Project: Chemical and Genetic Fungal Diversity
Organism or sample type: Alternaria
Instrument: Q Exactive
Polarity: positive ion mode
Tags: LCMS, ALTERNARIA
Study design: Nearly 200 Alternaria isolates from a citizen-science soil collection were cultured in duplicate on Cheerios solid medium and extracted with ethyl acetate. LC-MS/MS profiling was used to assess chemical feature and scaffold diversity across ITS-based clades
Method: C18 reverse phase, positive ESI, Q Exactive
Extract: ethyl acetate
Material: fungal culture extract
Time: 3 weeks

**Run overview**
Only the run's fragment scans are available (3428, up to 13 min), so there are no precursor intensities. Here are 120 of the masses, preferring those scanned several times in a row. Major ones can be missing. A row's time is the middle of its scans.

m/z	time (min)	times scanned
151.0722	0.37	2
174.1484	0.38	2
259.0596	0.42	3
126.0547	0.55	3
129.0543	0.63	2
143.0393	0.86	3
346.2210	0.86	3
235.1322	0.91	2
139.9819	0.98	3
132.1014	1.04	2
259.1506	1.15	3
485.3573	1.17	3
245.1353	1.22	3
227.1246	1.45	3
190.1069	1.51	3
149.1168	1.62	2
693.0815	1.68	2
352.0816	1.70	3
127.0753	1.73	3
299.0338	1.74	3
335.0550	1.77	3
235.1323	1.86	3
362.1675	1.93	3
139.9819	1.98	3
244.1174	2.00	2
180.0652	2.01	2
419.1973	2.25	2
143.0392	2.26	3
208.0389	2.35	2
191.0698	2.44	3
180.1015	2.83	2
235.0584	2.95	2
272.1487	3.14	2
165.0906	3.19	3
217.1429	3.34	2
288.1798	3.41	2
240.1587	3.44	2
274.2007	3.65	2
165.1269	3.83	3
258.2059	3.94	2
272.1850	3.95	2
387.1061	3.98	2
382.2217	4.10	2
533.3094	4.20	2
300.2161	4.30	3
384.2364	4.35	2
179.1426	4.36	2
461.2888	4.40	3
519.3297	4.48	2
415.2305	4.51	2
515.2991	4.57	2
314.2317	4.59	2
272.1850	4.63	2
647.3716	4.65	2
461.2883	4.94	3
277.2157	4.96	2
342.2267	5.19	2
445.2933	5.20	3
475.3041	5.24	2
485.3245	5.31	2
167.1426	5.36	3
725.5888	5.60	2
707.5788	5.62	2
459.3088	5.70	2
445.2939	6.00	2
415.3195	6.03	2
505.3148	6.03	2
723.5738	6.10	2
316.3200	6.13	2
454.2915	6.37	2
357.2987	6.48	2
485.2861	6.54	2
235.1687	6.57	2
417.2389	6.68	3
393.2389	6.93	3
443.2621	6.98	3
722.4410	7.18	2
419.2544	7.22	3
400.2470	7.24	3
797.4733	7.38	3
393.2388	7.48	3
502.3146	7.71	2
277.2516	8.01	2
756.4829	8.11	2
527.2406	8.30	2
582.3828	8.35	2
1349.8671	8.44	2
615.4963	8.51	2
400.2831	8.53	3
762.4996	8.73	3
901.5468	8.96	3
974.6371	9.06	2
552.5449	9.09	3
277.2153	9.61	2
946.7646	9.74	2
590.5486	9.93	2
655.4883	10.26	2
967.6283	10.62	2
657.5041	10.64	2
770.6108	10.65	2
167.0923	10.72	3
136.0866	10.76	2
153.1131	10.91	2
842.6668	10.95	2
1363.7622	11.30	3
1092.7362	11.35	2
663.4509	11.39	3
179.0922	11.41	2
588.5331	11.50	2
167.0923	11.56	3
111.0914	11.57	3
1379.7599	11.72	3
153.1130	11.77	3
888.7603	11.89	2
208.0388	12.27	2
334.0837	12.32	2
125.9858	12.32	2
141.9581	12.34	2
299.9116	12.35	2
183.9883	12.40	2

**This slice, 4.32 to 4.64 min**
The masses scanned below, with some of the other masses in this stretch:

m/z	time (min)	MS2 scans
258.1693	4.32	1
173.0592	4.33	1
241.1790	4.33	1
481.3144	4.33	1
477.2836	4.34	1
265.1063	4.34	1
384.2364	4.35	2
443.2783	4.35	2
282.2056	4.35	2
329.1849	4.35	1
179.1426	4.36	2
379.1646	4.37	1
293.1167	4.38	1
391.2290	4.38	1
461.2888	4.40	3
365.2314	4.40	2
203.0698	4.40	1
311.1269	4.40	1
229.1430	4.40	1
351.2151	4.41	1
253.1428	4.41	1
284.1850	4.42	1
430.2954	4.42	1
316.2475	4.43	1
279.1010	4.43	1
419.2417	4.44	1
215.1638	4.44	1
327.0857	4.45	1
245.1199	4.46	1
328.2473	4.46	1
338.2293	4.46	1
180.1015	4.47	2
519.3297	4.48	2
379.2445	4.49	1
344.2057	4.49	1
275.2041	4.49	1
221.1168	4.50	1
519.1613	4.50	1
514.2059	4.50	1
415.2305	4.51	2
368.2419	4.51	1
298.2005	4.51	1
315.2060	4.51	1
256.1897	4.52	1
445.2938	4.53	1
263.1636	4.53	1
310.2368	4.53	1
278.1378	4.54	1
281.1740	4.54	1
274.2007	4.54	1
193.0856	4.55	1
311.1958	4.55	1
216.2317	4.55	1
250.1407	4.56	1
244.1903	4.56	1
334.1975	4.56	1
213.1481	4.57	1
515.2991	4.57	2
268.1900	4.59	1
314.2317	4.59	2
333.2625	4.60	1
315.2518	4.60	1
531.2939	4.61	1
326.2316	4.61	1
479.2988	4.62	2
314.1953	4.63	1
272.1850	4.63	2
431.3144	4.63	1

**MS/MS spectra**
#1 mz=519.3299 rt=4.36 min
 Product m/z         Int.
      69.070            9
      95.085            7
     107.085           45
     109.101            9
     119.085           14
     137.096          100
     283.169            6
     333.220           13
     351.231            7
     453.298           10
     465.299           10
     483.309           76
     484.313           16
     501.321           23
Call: Ion formula C30H47O7+; adduct and structure open. Estimated probability 1.00.
Fragment ions: 501.321 = C30H45O6+; 483.309 = C30H43O5+; 465.299 = C30H41O4+; 453.298 = C29H41O4+; 283.169 = C19H23O2+; 137.096 = C9H13O+; 119.085 = C9H11+; 109.101 = C8H13+; 107.085 = C8H11+; 95.085 = C7H11+; 69.070 = C5H9+

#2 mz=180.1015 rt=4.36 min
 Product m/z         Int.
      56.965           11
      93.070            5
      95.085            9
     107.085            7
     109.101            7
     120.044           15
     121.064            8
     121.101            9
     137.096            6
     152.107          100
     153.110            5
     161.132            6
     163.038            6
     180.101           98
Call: C10H14NO2+; most likely C10H13NO2 as [M+H]+. No structure assigned. Estimated probability 0.91.
Fragment ions: 180.101 = C10H14NO2+ (precursor); 152.107 = C9H14NO+; 137.096 = C9H13O+; 121.064 = C8H9O+; 120.044 = C7H6NO+; 109.101 = C8H13+; 107.085 = C8H11+; 95.085 = C7H11+; 93.070 = C7H9+
Candidates for C10H13NO2 [M+H]+, with the chance of each: fusaric acid, CCCCc1ccc(C(=O)O)nc1 (48%); other (52%)

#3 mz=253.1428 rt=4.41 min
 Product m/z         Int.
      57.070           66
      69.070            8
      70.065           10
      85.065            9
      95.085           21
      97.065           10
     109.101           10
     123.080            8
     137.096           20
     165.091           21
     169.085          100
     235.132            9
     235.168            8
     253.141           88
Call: C14H21O4+; most likely C14H20O4 as [M+H]+. No structure assigned. Estimated probability 0.95.
Fragment ions: 253.141 = C14H21O4+ (precursor); 235.132 = C14H19O3+; 169.085 = C9H13O3+; 165.091 = C10H13O2+; 137.096 = C9H13O+; 123.080 = C8H11O+; 109.101 = C8H13+; 97.065 = C6H9O+; 95.085 = C7H11+; 85.065 = C5H9O+; 69.070 = C5H9+; 57.070 = C4H9+
Candidates for C14H20O4 [M+H]+, with the chance of each: CCC(C)C(=O)C1=C(O)C(C)=C(O)C(C)(C)C1=O (18%); CC1=C(O)C(C)(C)C(=O)C(C(=O)CC(C)C)=C1O (6%); other (76%)

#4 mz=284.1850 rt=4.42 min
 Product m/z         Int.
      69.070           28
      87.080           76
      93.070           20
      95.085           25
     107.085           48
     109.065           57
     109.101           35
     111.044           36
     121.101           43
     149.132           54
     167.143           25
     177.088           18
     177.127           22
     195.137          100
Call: Ion formula C15H26NO4+; adduct and structure open. Estimated probability 0.98.
Fragment ions: 195.137 = C12H19O2+; 177.127 = C12H17O+; 167.143 = C11H19O+; 149.132 = C11H17+; 111.044 = C6H7O2+; 109.101 = C8H13+; 109.065 = C7H9O+; 107.085 = C8H11+; 95.085 = C7H11+; 93.070 = C7H9+; 87.080 = C5H11O+; 69.070 = C5H9+

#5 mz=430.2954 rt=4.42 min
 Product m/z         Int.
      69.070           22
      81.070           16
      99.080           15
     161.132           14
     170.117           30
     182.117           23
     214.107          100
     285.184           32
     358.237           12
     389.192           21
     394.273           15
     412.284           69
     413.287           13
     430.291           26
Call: Level 3: C26H39NO4 | [M+H]+ | CCC(C)c1c(O)c(C(=O)C2C3C(C)CC(C)CC3C=CC2C2(C)OC2C)c(O)n1C or isomer.
Fragment ions: 430.291 = C26H40NO4+ (precursor); 412.284 = C26H38NO3+; 394.273 = C26H36NO2+; 358.237 = C22H32NO3+; 285.184 = C19H25O2+; 214.107 = C10H16NO4+; 182.117 = C10H16NO2+; 170.117 = C9H16NO2+; 161.132 = C12H17+; 81.070 = C6H9+; 69.070 = C5H9+

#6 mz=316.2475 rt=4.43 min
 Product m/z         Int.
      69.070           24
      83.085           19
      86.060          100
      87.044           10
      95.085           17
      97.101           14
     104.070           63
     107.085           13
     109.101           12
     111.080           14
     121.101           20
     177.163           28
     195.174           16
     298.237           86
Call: Ion formula C17H34NO4+; adduct and structure open. Estimated probability 1.00.
Fragment ions: 298.237 = C17H32NO3+; 195.174 = C13H23O+; 111.080 = C7H11O+; 109.101 = C8H13+; 107.085 = C8H11+; 104.070 = C4H10NO2+; 97.101 = C7H13+; 95.085 = C7H11+; 87.044 = C4H7O2+; 86.060 = C4H8NO+; 83.085 = C6H11+; 69.070 = C5H9+

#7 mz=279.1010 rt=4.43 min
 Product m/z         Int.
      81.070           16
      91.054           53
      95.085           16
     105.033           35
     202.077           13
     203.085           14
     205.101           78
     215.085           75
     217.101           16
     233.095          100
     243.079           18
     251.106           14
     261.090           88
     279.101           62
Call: Ion formula C18H15O3+; adduct and structure open. Estimated probability 1.00.
Fragment ions: 279.101 = C18H15O3+ (precursor); 261.090 = C18H13O2+; 251.106 = C17H15O2+; 243.079 = C18H11O+; 233.095 = C17H13O+; 217.101 = C17H13+; 215.085 = C17H11+; 205.101 = C16H13+; 203.085 = C16H11+; 202.077 = C16H10+•; 105.033 = C7H5O+; 91.054 = C7H7+; 81.070 = C6H9+

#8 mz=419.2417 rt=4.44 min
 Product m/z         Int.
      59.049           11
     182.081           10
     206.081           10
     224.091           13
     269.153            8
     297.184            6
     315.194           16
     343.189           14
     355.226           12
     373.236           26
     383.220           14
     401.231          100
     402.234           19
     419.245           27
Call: C24H35O6+; most likely C24H34O6 as [M+H]+. No structure assigned. Estimated probability 0.84.
Fragment ions: 419.245 = C24H35O6+ (precursor); 401.231 = C24H33O5+; 383.220 = C24H31O4+; 373.236 = C23H33O4+; 355.226 = C23H31O3+; 343.189 = C21H27O4+; 315.194 = C20H27O3+; 297.184 = C20H25O2+; 269.153 = C18H21O2+; 59.049 = C3H7O+
Candidates for C24H34O6 [M+H]+, with the chance of each: Terreustoxin C, C=C1CC2C3(C)CCC(=O)C(C)(C)C3C(O)C(O)C2(C)C2C(=O)OC(C)C(=O)C12C (16%); other (84%)

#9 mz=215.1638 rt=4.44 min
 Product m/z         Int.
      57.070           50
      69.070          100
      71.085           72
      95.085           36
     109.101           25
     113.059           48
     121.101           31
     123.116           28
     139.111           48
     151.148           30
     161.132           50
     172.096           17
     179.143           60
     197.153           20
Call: C12H23O3+; most likely C12H22O3 as [M+H]+. No structure assigned. Estimated probability 0.94.
Fragment ions: 197.153 = C12H21O2+; 179.143 = C12H19O+; 161.132 = C12H17+; 151.148 = C11H19+; 139.111 = C9H15O+; 113.059 = C6H9O2+; 109.101 = C8H13+; 95.085 = C7H11+; 71.085 = C5H11+; 69.070 = C5H9+; 57.070 = C4H9+

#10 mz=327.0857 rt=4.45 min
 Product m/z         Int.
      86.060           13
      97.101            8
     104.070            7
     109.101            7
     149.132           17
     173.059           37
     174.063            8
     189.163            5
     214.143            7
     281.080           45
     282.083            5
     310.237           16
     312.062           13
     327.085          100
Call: C18H15O6+; most likely C18H14O6 as [M+H]+. No structure assigned. Estimated probability 0.78.
Fragment ions: 327.085 = C18H15O6+ (precursor); 312.062 = C17H12O6+•; 281.080 = C17H13O4+; 173.059 = C11H9O2+

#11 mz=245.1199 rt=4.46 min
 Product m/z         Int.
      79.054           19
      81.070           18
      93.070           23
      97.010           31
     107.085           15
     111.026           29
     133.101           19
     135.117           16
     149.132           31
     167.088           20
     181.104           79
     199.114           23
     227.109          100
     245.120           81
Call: Ion formula C12H21O3S+; adduct and structure open. Estimated probability 0.99.
Fragment ions: 245.120 = C12H21O3S+ (precursor); 227.109 = C12H19O2S+; 199.114 = C11H19OS+; 181.104 = C11H17S+; 167.088 = C10H15S+; 149.132 = C11H17+; 135.117 = C10H15+; 133.101 = C10H13+; 111.026 = C6H7S+; 107.085 = C8H11+; 97.010 = C5H5S+; 93.070 = C7H9+; 81.070 = C6H9+; 79.054 = C6H7+

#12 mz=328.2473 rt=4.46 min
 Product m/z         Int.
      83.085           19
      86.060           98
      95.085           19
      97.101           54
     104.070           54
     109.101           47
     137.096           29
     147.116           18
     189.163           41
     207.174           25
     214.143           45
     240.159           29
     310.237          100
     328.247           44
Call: C18H34NO4+; most likely C18H33NO4 as [M+H]+. No structure assigned. Estimated probability 0.82.
Fragment ions: 328.247 = C18H34NO4+ (precursor); 310.237 = C18H32NO3+; 240.159 = C13H22NO3+; 214.143 = C11H20NO3+; 207.174 = C14H23O+; 147.116 = C11H15+; 137.096 = C9H13O+; 109.101 = C8H13+; 104.070 = C4H10NO2+; 97.101 = C7H13+; 95.085 = C7H11+; 86.060 = C4H8NO+; 83.085 = C6H11+

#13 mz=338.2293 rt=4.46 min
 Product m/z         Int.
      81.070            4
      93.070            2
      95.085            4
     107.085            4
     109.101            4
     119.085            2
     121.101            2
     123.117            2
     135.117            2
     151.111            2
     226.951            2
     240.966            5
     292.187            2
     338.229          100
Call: C17H33NNaO4+; most likely C17H33NO4 as [M+Na]+. No structure assigned. This ion alone may not settle the call. Estimated probability 0.88.
Fragment ions: 338.229 = C17H33NNaO4+ (precursor); 292.187 = C15H27NNaO3+; 151.111 = C10H15O+; 135.117 = C10H15+; 119.085 = C9H11+; 109.101 = C8H13+; 107.085 = C8H11+; 95.085 = C7H11+; 93.070 = C7H9+; 81.070 = C6H9+

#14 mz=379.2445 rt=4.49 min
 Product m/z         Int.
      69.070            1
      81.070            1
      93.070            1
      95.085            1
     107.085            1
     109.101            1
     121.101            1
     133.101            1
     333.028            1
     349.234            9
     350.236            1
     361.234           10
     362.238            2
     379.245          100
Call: C20H36NaO5+; most likely C20H36O5 as [M+Na]+. No structure assigned. Estimated probability 0.97. Likely class: Prenol lipids.
Fragment ions: 379.245 = C20H36NaO5+ (precursor); 361.234 = C20H34NaO4+; 349.234 = C19H34NaO4+; 133.101 = C10H13+; 109.101 = C8H13+; 107.085 = C8H11+; 95.085 = C7H11+; 93.070 = C7H9+; 81.070 = C6H9+; 69.070 = C5H9+

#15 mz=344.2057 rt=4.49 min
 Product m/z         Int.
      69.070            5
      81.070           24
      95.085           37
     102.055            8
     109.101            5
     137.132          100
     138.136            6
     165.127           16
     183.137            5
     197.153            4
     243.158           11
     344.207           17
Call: Ion formula C17H30NO6+; adduct and structure open. Estimated probability 1.00. Likely class: Carboxylic acids and derivatives.
Fragment ions: 344.207 = C17H30NO6+ (precursor); 243.158 = C13H23O4+; 183.137 = C11H19O2+; 165.127 = C11H17O+; 137.132 = C10H17+; 109.101 = C8H13+; 102.055 = C4H8NO2+; 95.085 = C7H11+; 81.070 = C6H9+; 69.070 = C5H9+

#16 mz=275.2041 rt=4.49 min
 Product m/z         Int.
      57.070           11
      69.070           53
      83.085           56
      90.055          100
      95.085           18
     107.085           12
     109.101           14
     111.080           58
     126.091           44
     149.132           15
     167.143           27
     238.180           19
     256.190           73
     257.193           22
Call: By mass alone: 83.085 C6H11+, 69.070 C5H9+, 57.070 C4H9+.

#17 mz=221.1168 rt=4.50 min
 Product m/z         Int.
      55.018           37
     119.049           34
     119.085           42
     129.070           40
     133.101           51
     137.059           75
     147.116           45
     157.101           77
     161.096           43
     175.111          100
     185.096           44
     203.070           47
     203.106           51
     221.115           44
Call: Ion formula C13H17O3+; adduct and structure open. Estimated probability 1.00.
Fragment ions: 221.115 = C13H17O3+ (precursor); 203.106 = C13H15O2+; 185.096 = C13H13O+; 175.111 = C12H15O+; 161.096 = C11H13O+; 157.101 = C12H13+; 147.116 = C11H15+; 137.059 = C8H9O2+; 133.101 = C10H13+; 129.070 = C10H9+; 119.085 = C9H11+; 119.049 = C8H7O+; 55.018 = C3H3O+

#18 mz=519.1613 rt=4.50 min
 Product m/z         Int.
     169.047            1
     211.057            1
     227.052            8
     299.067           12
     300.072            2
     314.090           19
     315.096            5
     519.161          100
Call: C27H28NaO9+; most likely C27H28O9 as [M+Na]+. No structure assigned. Estimated probability 0.98. Likely class: Benzene and substituted derivatives.
Fragment ions: 519.161 = C27H28NaO9+ (precursor); 314.090 = C19H15NaO3+•; 299.067 = C18H12NaO3+; 227.052 = C8H12NaO6+; 211.057 = C8H12NaO5+; 169.047 = C6H10NaO4+

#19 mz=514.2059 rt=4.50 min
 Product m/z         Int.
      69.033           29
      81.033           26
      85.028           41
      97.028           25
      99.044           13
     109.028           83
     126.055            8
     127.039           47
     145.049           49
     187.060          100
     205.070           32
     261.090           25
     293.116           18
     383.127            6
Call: Appears at about the same time as scan 18, and together they fit one molecule, C27H28O9, as [M+Na]+ there and [M+NH4]+ here. That would make the ion C27H32NO9+.
Fragment ions: 383.127 = C25H19O4+; 293.116 = C19H17O3+; 261.090 = C18H13O2+; 205.070 = C8H13O6+; 187.060 = C8H11O5+; 145.049 = C6H9O4+; 127.039 = C6H7O3+; 109.028 = C6H5O2+; 99.044 = C5H7O2+; 97.028 = C5H5O2+; 85.028 = C4H5O2+; 81.033 = C5H5O+; 69.033 = C4H5O+

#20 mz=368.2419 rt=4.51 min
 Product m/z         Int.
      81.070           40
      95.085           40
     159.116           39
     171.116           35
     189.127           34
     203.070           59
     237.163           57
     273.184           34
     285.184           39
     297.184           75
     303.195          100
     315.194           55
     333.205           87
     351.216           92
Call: C20H34NO5+; most likely C20H30O5 as [M+NH4]+. No structure assigned. Estimated probability 0.98.
Fragment ions: 351.216 = C20H31O5+; 333.205 = C20H29O4+; 315.194 = C20H27O3+; 303.195 = C19H27O3+; 297.184 = C20H25O2+; 285.184 = C19H25O2+; 273.184 = C18H25O2+; 237.163 = C18H21+; 189.127 = C13H17O+; 171.116 = C13H15+; 159.116 = C12H15+; 95.085 = C7H11+; 81.070 = C6H9+

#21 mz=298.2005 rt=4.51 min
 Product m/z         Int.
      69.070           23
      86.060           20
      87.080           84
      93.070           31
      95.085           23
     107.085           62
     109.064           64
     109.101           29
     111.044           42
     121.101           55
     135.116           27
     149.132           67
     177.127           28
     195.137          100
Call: Ion formula C16H28NO4+; adduct and structure open. Estimated probability 1.00.
Fragment ions: 195.137 = C12H19O2+; 177.127 = C12H17O+; 149.132 = C11H17+; 135.116 = C10H15+; 111.044 = C6H7O2+; 109.101 = C8H13+; 109.064 = C7H9O+; 107.085 = C8H11+; 95.085 = C7H11+; 93.070 = C7H9+; 87.080 = C5H11O+; 86.060 = C4H8NO+; 69.070 = C5H9+

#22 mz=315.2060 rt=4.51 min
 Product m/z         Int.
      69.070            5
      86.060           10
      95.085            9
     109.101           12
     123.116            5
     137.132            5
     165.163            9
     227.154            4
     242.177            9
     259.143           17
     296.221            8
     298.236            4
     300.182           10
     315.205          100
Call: Ion formula C19H27N2O2+; adduct and structure open. A better scan would help confirm this. Estimated probability 0.93.
Fragment ions: 315.205 = C19H27N2O2+ (precursor); 300.182 = C18H24N2O2+•; 259.143 = C15H19N2O2+; 242.177 = C16H22N2+•; 227.154 = C15H19N2+; 165.163 = C12H21+; 137.132 = C10H17+; 109.101 = C8H13+; 95.085 = C7H11+; 86.060 = C4H8NO+; 69.070 = C5H9+

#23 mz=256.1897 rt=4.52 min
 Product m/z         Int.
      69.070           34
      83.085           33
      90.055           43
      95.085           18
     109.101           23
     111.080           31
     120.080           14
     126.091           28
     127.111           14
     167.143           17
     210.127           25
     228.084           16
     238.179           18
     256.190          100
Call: Ion formula C14H26NO3+; adduct and structure open. Estimated probability 1.00.
Fragment ions: 256.190 = C14H26NO3+ (precursor); 238.179 = C14H24NO2+; 167.143 = C11H19O+; 127.111 = C8H15O+; 126.091 = C7H12NO+; 120.080 = C8H10N+; 111.080 = C7H11O+; 109.101 = C8H13+; 95.085 = C7H11+; 90.055 = C3H8NO2+; 83.085 = C6H11+; 69.070 = C5H9+

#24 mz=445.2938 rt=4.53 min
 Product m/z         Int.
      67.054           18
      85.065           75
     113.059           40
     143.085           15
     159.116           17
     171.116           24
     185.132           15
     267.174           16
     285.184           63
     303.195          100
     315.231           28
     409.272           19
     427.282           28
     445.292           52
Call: Ion formula C27H41O5+; adduct and structure open. Estimated probability 1.00. Likely class: Steroids and steroid derivatives.
Fragment ions: 445.292 = C27H41O5+ (precursor); 427.282 = C27H39O4+; 409.272 = C27H37O3+; 315.231 = C21H31O2+; 303.195 = C19H27O3+; 285.184 = C19H25O2+; 267.174 = C19H23O+; 185.132 = C14H17+; 171.116 = C13H15+; 159.116 = C12H15+; 143.085 = C11H11+; 113.059 = C6H9O2+; 85.065 = C5H9O+; 67.054 = C5H7+

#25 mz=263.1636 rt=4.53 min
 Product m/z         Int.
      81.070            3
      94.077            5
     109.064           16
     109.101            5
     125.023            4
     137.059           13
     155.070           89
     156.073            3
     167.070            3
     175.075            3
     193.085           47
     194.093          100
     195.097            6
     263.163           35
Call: C16H23O3+; most likely C16H22O3 as [M+H]+. No structure assigned. Estimated probability 0.96.
Fragment ions: 263.163 = C16H23O3+ (precursor); 194.093 = C11H14O3+•; 193.085 = C11H13O3+; 155.070 = C8H11O3+; 137.059 = C8H9O2+; 109.101 = C8H13+; 109.064 = C7H9O+

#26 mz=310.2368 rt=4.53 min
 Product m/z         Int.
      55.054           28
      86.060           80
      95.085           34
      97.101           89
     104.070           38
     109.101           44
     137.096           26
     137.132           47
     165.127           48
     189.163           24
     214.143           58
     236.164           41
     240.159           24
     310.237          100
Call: Elutes with scan 12, and the two masses fit one molecule, C18H33NO4, as [M+H]+ there and [M+H-H2O]+ here. That would make the ion C18H32NO3+.
Fragment ions: 310.237 = C18H32NO3+ (precursor); 240.159 = C13H22NO3+; 236.164 = C14H22NO2+; 214.143 = C11H20NO3+; 189.163 = C14H21+; 165.127 = C11H17O+; 137.132 = C10H17+; 137.096 = C9H13O+; 109.101 = C8H13+; 104.070 = C4H10NO2+; 97.101 = C7H13+; 95.085 = C7H11+; 86.060 = C4H8NO+; 55.054 = C4H7+

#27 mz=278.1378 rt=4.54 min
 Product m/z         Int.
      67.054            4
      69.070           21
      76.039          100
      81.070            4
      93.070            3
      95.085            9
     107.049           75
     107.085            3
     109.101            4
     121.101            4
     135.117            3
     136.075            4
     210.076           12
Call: [M+H]+ of C15H19NO4; best candidate, uncertain: CC(C)=CCOc1ccc(CC(=O)NCC(=O)O)cc1. Estimated probability 0.55. Likely class: Carboxylic acids and derivatives.
Fragment ions: 210.076 = C10H12NO4+; 107.049 = C7H7O+; 95.085 = C7H11+; 81.070 = C6H9+; 76.039 = C2H6NO2+; 69.070 = C5H9+
Candidates for C15H19NO4 [M+H]+, with the chance of each: CC(C)=CCOc1ccc(CC(=O)NCC(=O)O)cc1 (55%); other (45%)

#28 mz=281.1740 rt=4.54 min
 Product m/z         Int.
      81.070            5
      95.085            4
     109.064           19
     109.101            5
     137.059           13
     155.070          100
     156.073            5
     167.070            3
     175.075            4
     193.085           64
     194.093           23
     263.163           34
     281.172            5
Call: Ion formula C16H25O4+; adduct and structure open. Estimated probability 1.00.
Fragment ions: 281.172 = C16H25O4+ (precursor); 263.163 = C16H23O3+; 194.093 = C11H14O3+•; 193.085 = C11H13O3+; 155.070 = C8H11O3+; 137.059 = C8H9O2+; 109.101 = C8H13+; 109.064 = C7H9O+; 95.085 = C7H11+; 81.070 = C6H9+

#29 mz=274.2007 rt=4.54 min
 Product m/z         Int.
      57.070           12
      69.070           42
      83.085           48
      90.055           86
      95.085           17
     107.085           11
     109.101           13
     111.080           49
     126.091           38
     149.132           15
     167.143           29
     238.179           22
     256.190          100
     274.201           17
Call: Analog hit: 3-hydroxyundecanoyl glycine | CCCCCCCCC(O)CC(=O)NCC(=O)O | [M+H]+ | delta +14.0157 | +CH2. Likely C14H27NO4, observed as [M+H]+. The scaffold is a hypothesis.
Fragment ions: 274.201 = C14H28NO4+ (precursor); 256.190 = C14H26NO3+; 167.143 = C11H19O+; 149.132 = C11H17+; 111.080 = C7H11O+; 109.101 = C8H13+; 107.085 = C8H11+; 95.085 = C7H11+; 90.055 = C3H8NO2+; 83.085 = C6H11+; 69.070 = C5H9+; 57.070 = C4H9+

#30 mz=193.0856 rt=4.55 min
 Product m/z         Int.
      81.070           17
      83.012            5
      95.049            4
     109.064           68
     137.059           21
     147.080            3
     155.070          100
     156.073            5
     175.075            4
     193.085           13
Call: Ion formula C11H13O3+; adduct and structure open. Estimated probability 0.96.
Fragment ions: 193.085 = C11H13O3+ (precursor); 155.070 = C8H11O3+; 137.059 = C8H9O2+; 109.064 = C7H9O+; 83.012 = C4H3O2+; 81.070 = C6H9+

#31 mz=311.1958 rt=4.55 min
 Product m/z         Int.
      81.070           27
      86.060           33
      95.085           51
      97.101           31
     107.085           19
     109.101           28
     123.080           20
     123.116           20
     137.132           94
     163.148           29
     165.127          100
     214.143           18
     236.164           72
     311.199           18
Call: Best ion formula, uncertain: C16H27N2O4+. Estimated probability 0.59.
Fragment ions: 311.199 = C16H27N2O4+ (precursor); 236.164 = C14H22NO2+; 214.143 = C11H20NO3+; 165.127 = C11H17O+; 163.148 = C12H19+; 137.132 = C10H17+; 123.080 = C8H11O+; 109.101 = C8H13+; 107.085 = C8H11+; 97.101 = C7H13+; 95.085 = C7H11+; 86.060 = C4H8NO+; 81.070 = C6H9+

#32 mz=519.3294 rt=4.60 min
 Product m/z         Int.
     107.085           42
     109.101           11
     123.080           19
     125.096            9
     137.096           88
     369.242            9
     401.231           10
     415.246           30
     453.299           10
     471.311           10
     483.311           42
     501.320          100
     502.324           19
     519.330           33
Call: Ion formula C30H47O7+; adduct and structure open. Estimated probability 1.00.
Fragment ions: 519.330 = C30H47O7+ (precursor); 501.320 = C30H45O6+; 483.311 = C30H43O5+; 453.299 = C29H41O4+; 415.246 = C25H35O5+; 401.231 = C24H33O5+; 369.242 = C24H33O3+; 137.096 = C9H13O+; 125.096 = C8H13O+; 123.080 = C8H11O+; 109.101 = C8H13+; 107.085 = C8H11+

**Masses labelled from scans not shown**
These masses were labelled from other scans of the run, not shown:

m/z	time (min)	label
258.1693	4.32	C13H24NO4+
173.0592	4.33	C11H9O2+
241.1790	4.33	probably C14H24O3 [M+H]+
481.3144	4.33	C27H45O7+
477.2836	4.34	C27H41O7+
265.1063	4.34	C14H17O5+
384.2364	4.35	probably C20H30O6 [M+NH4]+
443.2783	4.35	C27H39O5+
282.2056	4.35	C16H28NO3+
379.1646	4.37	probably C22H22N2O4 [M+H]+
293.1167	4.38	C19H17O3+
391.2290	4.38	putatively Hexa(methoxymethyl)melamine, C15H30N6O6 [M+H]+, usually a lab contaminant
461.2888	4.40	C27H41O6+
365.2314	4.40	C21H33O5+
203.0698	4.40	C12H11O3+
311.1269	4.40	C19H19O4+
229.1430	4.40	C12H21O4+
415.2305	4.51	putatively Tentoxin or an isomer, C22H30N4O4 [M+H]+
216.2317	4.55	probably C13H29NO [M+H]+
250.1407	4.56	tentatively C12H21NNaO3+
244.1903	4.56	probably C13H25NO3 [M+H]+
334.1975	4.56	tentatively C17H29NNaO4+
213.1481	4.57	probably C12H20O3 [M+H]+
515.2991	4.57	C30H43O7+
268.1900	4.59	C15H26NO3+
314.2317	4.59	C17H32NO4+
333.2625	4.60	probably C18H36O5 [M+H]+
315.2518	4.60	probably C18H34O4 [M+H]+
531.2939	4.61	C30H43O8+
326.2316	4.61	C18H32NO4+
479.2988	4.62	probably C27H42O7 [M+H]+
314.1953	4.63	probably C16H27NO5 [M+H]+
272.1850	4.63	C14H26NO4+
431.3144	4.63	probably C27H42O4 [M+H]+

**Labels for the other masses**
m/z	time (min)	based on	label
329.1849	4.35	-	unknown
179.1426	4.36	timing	probably [M+H-2H2O]+ of the molecule that gives 215.1638 (C12H22O3)
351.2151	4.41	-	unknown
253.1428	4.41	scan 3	probably C14H20O4 [M+H]+
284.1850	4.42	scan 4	C15H26NO4+
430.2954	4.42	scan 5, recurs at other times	tentatively CCC(C)c1c(O)c(C(=O)C2C3C(C)CC(C)CC3C=CC2C2(C)OC2C)c(O)n1C or an isomer, C26H39NO4 [M+H]+ (perhaps background, or a peak's tail)
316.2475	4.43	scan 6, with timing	probably [M+H]+ of the molecule that gives 338.2293 (C17H33NO4)
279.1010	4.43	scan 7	C18H15O3+
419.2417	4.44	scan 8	probably C24H34O6 [M+H]+
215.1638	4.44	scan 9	probably C12H22O3 [M+H]+
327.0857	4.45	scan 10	probably C18H14O6 [M+H]+
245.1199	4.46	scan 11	C12H21O3S+
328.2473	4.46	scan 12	probably C18H33NO4 [M+H]+
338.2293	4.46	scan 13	probably C17H33NO4 [M+Na]+
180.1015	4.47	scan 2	probably C10H13NO2 [M+H]+
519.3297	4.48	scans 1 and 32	C30H47O7+
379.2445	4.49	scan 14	probably C20H36O5 [M+Na]+
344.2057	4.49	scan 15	C17H30NO6+
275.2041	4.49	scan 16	unknown
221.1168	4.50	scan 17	C13H17O3+
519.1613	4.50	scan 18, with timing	probably [M+Na]+ of the molecule that gives 514.2059 (C27H28O9)
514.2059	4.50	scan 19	probably C27H28O9 [M+NH4]+
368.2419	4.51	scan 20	probably C20H30O5 [M+NH4]+
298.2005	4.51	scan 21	C16H28NO4+
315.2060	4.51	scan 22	probably C19H27N2O2+
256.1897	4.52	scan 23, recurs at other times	C14H26NO3+ (perhaps background, or a peak's tail)
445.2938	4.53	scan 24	C27H41O5+
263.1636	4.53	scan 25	probably C16H22O3 [M+H]+
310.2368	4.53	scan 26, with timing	probably [M+H-H2O]+ of the molecule that gives 328.2473 (C18H33NO4)
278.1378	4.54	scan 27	tentatively CC(C)=CCOc1ccc(CC(=O)NCC(=O)O)cc1, C15H19NO4 [M+H]+
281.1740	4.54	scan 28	C16H25O4+
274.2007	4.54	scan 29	probably C14H27NO4 [M+H]+
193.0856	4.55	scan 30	C11H13O3+
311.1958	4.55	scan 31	tentatively C16H27N2O4+

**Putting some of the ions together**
- At 4.44 min, 2 masses probably come from one molecule, C12H22O3: 215.1638 [M+H]+ and 179.1426 [M+H-2H2O]+.
- At 4.46 min, 2 masses probably come from one molecule, C18H33NO4: 328.2473 [M+H]+ and 310.2368 [M+H-H2O]+.
- At 4.46 min, 2 masses probably come from one molecule, C17H33NO4: 338.2293 [M+Na]+ and 316.2475 [M+H]+.
- At 4.50 min, 2 masses probably come from one molecule, C27H28O9: 514.2059 [M+NH4]+ and 519.1613 [M+Na]+.